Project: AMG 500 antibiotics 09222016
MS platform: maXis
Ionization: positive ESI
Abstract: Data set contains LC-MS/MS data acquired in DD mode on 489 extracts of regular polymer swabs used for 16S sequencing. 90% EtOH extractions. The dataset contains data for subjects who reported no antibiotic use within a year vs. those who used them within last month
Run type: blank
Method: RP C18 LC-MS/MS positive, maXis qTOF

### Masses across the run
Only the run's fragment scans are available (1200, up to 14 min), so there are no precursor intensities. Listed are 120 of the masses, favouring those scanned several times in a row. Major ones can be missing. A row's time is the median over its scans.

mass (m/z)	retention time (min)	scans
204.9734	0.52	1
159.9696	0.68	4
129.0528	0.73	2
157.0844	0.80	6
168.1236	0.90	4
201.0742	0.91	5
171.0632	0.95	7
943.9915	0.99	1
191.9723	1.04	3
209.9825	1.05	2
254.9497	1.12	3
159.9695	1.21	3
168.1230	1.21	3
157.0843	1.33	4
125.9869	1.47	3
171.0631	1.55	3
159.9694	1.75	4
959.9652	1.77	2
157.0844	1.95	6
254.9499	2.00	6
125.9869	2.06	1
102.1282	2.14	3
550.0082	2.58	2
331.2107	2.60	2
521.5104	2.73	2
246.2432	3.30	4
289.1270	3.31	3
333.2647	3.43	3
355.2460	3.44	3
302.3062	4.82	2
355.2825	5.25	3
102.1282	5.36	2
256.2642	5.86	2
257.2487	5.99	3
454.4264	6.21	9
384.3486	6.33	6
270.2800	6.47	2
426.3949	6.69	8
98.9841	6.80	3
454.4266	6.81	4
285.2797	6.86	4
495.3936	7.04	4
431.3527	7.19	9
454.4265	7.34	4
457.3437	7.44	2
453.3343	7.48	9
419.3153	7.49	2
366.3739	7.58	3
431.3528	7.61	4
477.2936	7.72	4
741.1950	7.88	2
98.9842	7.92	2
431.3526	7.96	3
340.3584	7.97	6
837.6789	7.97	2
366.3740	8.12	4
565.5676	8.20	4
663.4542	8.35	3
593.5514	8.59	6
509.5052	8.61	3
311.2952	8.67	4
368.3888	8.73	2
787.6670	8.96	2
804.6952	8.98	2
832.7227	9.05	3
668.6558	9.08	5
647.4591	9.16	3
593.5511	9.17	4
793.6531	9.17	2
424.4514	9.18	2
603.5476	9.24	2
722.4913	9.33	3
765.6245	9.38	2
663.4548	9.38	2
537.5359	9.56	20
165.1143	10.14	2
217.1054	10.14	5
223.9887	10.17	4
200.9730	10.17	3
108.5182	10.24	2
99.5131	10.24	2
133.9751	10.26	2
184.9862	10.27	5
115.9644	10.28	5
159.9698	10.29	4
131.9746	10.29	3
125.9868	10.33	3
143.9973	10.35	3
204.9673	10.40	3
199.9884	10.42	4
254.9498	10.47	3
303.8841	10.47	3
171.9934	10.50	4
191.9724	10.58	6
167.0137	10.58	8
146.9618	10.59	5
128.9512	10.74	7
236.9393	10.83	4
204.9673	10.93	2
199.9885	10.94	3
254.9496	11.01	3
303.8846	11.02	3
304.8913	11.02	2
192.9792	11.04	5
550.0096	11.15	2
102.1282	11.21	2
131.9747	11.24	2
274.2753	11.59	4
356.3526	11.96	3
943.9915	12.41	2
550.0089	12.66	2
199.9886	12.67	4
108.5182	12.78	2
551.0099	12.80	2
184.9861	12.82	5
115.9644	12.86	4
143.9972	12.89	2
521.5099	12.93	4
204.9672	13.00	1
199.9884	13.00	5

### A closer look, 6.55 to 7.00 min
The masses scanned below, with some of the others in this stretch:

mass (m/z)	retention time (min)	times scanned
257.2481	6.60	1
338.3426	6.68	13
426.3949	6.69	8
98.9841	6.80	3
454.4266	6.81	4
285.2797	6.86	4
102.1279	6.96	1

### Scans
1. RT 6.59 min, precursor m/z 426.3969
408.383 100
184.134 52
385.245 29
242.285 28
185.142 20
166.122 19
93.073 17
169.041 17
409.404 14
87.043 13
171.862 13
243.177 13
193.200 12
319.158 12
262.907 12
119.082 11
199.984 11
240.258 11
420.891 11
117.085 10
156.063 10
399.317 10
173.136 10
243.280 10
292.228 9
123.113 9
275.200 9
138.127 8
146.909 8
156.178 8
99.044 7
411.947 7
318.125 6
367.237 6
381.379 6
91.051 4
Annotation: Ion formula probably C26H52NO3+. A better scan would help confirm this. (p = 0.83).
Peaks: m/z 408.383 C26H50NO2+ loss of H2O; m/z 242.285 C16H36N+; m/z 184.134 C10H18NO2+; m/z 166.122 C10H16NO+; m/z 138.127 C9H16N+; m/z 99.044 C5H7O2+; m/z 87.043 C4H7O2+

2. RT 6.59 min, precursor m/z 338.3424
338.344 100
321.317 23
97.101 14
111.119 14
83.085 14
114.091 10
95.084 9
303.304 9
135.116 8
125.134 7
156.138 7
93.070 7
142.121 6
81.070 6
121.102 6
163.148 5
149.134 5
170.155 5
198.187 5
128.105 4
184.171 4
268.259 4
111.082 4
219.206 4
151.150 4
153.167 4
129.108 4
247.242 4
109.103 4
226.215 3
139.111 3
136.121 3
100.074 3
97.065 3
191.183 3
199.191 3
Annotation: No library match. No formula scored well. Neutral losses: NH3 to 321.317, H2O + NH3 to 303.304.

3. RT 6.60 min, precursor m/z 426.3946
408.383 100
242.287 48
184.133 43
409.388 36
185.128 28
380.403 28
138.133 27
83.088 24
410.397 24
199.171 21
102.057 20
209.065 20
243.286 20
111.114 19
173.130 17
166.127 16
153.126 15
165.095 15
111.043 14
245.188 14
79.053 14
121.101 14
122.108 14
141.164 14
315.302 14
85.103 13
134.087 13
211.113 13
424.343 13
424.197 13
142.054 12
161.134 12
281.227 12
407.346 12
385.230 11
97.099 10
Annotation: Ion formula C26H52NO3+; adduct and structure open.

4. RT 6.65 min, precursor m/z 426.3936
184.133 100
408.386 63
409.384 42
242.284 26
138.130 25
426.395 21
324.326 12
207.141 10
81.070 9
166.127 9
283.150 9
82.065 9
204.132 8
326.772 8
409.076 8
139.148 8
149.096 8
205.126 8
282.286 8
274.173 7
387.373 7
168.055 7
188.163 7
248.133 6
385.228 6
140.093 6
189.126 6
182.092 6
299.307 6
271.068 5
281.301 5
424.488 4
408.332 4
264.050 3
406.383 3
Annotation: Ion formula probably C26H52NO3+. (p = 0.88).
Peaks: m/z 426.395 precursor; m/z 408.386 C26H50NO2+ loss of H2O; m/z 324.326 C21H42NO+; m/z 242.284 C16H36N+; m/z 184.133 C10H18NO2+; m/z 149.096 C10H13O+; m/z 139.148 C10H19+; m/z 82.065 C5H8N+; m/z 81.070 C6H9+

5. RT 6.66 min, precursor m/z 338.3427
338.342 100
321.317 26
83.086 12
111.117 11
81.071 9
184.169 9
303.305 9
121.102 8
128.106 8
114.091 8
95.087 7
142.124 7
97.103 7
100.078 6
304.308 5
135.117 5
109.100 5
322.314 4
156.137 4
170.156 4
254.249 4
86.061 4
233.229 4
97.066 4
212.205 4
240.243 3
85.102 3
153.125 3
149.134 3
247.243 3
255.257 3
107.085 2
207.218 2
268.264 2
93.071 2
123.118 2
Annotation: Tentatively the lipid FA 22:1 amide (C22H43NO, [M+H]+). (p = 0.52).
Peaks: m/z 338.342 precursor; m/z 303.305 C22H39+ loss of H2O + NH3; m/z 268.264 C17H34NO+ loss of C5H10; m/z 254.249 C16H32NO+ loss of C6H12; m/z 184.169 C11H22NO+; m/z 156.137 C9H18NO+; m/z 135.117 C10H15+; m/z 128.106 C7H14NO+; m/z 121.102 C9H13+; m/z 114.091 C6H12NO+; m/z 111.117 C8H15+; m/z 109.100 C8H13+; m/z 107.085 C8H11+; m/z 93.071 C7H9+; m/z 86.061 C4H8NO+; m/z 85.102 C6H13+; m/z 83.086 C6H11+; m/z 81.071 C6H9+

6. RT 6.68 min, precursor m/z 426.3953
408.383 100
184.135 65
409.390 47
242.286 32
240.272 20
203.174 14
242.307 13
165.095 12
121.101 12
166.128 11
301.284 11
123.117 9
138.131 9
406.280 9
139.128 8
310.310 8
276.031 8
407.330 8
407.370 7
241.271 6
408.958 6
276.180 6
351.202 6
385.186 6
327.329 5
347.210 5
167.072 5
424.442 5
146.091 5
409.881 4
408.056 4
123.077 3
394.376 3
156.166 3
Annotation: Ion formula C26H52NO3+; adduct and structure open. A better scan would help confirm this. (p = 0.92).
Peaks: m/z 408.383 C26H50NO2+ loss of H2O; m/z 310.310 C20H40NO+; m/z 242.286 C16H36N+; m/z 123.117 C9H15+; m/z 121.101 C9H13+

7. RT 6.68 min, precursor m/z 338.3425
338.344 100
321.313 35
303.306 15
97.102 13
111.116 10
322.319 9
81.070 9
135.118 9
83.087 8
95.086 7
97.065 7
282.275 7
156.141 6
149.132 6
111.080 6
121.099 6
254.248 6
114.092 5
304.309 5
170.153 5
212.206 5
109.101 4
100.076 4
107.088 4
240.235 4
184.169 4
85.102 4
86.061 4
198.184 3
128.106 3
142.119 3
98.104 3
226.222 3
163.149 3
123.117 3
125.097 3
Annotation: Ion formula C22H44NO+; adduct and structure open.

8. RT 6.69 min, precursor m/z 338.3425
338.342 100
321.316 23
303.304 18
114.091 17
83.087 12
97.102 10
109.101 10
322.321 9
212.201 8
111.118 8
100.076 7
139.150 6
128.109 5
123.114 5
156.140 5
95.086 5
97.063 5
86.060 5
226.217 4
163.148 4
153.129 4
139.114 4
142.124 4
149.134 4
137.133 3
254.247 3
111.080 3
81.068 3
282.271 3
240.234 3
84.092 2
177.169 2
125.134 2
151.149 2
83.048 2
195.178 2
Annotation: Tentatively the lipid FA 22:1 amide (C22H43NO, [M+H]+). (p = 0.59).
Peaks: m/z 338.342 precursor; m/z 321.316 C22H41O+ loss of NH3; m/z 303.304 C22H39+ loss of H2O + NH3; m/z 254.247 C16H32NO+ loss of C6H12; m/z 226.217 C14H28NO+; m/z 212.201 C13H26NO+; m/z 163.148 C12H19+; m/z 137.133 C10H17+; m/z 114.091 C6H12NO+; m/z 111.080 C7H11O+; m/z 109.101 C8H13+; m/z 100.076 C5H10NO+; m/z 97.102 C7H13+; m/z 95.086 C7H11+; m/z 86.060 C4H8NO+; m/z 83.048 C5H7O+

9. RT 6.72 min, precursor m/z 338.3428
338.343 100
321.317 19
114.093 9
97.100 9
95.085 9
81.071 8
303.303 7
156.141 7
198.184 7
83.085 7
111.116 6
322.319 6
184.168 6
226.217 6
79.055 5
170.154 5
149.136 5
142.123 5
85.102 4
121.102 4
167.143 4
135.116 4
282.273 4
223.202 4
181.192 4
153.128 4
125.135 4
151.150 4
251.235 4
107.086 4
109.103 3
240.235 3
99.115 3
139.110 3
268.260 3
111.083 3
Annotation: Ion formula C22H44NO+; adduct and structure open. A better scan would help confirm this.

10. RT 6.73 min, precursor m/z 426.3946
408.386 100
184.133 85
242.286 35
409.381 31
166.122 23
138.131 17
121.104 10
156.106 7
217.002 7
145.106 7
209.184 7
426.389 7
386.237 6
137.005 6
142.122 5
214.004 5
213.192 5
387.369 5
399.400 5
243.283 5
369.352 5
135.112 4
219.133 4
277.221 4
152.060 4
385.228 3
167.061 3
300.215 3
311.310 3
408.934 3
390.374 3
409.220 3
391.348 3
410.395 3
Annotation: Ion formula C26H52NO3+; adduct and structure open. A better scan would help confirm this. (p = 0.92).
Peaks: m/z 426.389 precursor; m/z 408.386 C26H50NO2+ loss of H2O; m/z 184.133 C10H18NO2+; m/z 166.122 C10H16NO+; m/z 142.122 C8H16NO+

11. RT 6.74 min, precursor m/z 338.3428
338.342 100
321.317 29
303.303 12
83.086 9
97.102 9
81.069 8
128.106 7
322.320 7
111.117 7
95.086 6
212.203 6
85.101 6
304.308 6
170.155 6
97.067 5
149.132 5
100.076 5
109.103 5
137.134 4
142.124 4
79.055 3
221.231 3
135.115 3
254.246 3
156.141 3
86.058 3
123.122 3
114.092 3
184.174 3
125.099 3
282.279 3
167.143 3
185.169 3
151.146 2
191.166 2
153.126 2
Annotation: Ion formula C22H44NO+; adduct and structure open. A better scan would help confirm this.

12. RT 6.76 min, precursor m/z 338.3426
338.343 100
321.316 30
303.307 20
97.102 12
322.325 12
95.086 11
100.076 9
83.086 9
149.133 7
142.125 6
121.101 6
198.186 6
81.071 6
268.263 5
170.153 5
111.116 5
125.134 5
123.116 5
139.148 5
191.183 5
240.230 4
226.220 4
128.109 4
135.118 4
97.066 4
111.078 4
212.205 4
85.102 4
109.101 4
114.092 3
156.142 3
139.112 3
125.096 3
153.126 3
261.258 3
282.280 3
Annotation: Tentatively the lipid FA 22:1 amide (C22H43NO, [M+H]+). (p = 0.52).
Peaks: m/z 338.343 precursor; m/z 321.316 C22H41O+ loss of NH3; m/z 282.280 C18H36NO+ loss of C4H8; m/z 268.263 C17H34NO+ loss of C5H10; m/z 261.258 C19H33+; m/z 198.186 C12H24NO+; m/z 170.153 C10H20NO+; m/z 153.126 C10H17O+; m/z 149.133 C11H17+; m/z 139.148 C10H19+; m/z 139.112 C9H15O+; m/z 125.096 C8H13O+; m/z 123.116 C9H15+; m/z 121.101 C9H13+; m/z 111.116 C8H15+; m/z 109.101 C8H13+; m/z 100.076 C5H10NO+; m/z 95.086 C7H11+; m/z 85.102 C6H13+; m/z 83.086 C6H11+; m/z 81.071 C6H9+

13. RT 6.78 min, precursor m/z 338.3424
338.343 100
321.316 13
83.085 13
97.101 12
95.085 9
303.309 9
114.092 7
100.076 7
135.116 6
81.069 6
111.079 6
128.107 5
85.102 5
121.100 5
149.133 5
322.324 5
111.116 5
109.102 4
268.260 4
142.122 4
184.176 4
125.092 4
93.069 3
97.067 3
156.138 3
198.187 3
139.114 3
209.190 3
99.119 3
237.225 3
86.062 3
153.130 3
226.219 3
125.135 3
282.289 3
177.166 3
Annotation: Ion C22H44NO+, likely [M+H]+ of C22H43NO; structure open. (p = 0.94). Class: Fatty Acyls.
Peaks: m/z 338.343 precursor; m/z 321.316 C22H41O+ loss of NH3; m/z 209.190 C14H25O+; m/z 156.138 C9H18NO+; m/z 149.133 C11H17+; m/z 142.122 C8H16NO+; m/z 135.116 C10H15+; m/z 128.107 C7H14NO+; m/z 121.100 C9H13+; m/z 114.092 C6H12NO+; m/z 109.102 C8H13+; m/z 100.076 C5H10NO+; m/z 97.101 C7H13+; m/z 95.085 C7H11+; m/z 85.102 C6H13+; m/z 83.085 C6H11+; m/z 81.069 C6H9+

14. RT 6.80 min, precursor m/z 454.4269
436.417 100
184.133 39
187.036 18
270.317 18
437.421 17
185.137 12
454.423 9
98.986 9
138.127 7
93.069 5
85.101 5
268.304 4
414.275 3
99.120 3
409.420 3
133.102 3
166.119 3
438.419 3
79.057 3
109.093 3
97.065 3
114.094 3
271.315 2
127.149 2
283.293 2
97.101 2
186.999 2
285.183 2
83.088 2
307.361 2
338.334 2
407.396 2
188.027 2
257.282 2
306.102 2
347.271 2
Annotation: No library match. Candidate ion formulas, none certain: C28H56NO3+ 0.94. Top candidate: [M+H]+ of C28H55NO3. Assuming C28H56NO3+: peaks explained: 436.417 C28H54NO2+, 184.133 C10H18NO2+, 138.127 C9H16N+, 93.069 C7H9+, 85.101 C6H13+. Neutral losses: H2O to 436.417.

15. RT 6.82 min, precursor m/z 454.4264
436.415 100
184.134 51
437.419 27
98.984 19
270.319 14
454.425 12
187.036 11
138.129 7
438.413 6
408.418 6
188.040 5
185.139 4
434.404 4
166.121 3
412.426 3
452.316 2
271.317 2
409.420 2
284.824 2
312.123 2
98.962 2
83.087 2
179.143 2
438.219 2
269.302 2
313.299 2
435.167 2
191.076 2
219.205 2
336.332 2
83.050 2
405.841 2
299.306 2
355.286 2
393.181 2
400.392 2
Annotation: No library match. Candidate ion formulas, none certain: C28H56NO3+ 0.92. Top candidate: [M+H]+ of C28H55NO3. Assuming C28H56NO3+: assigned ions: 436.415 C28H54NO2+, 408.418 C27H54NO+, 184.134 C10H18NO2+. Neutral losses: H2O to 436.415.

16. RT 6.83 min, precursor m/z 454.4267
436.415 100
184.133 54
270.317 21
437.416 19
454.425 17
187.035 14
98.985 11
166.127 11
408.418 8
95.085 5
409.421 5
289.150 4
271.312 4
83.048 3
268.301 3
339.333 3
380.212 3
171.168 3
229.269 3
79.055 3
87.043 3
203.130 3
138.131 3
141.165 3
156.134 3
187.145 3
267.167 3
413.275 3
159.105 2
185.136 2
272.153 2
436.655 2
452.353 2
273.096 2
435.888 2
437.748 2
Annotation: Tentatively 10-(octadecylamino)-10-oxodecanoic acid, CCCCCCCCCCCCCCCCCCNC(=O)CCCCCCCCC(=O)O or a related isomer (C28H55NO3, [M+H]+). (p = 0.64). Class: Fatty Acyls.
Peaks: m/z 454.425 precursor; m/z 436.415 C28H54NO2+ loss of H2O; m/z 408.418 C27H54NO+ loss of CH2O2; m/z 270.317 C18H40N+; m/z 184.133 C10H18NO2+; m/z 95.085 C7H11+

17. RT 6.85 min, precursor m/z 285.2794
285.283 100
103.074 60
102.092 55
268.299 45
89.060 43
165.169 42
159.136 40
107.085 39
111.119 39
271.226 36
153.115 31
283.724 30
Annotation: Ion formula C18H37O2+; adduct and structure open.

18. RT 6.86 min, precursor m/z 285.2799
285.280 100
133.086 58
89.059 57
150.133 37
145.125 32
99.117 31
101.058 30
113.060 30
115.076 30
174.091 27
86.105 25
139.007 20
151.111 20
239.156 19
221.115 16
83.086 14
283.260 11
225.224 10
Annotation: Ion formula probably C18H37O2+. A better scan would help confirm this.

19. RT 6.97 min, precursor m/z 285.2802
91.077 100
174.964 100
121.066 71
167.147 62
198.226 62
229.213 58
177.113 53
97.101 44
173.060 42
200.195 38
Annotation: Ion formula probably C18H37O2+. A better scan would help confirm this.

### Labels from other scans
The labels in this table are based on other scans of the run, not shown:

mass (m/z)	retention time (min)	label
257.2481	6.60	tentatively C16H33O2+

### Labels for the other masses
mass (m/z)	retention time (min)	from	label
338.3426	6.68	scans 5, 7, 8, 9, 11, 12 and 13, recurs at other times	tentatively FA 22:1 amide, C22H43NO [M+H]+, usually a lab contaminant (perhaps background, or a peak's tail)
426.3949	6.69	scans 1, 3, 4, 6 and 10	tentatively C26H52NO3+
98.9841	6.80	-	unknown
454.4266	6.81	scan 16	tentatively 10-(octadecylamino)-10-oxodecanoic acid or an isomer, C28H55NO3 [M+H]+, usually a lab contaminant
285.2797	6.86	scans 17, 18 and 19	probably C18H37O2+
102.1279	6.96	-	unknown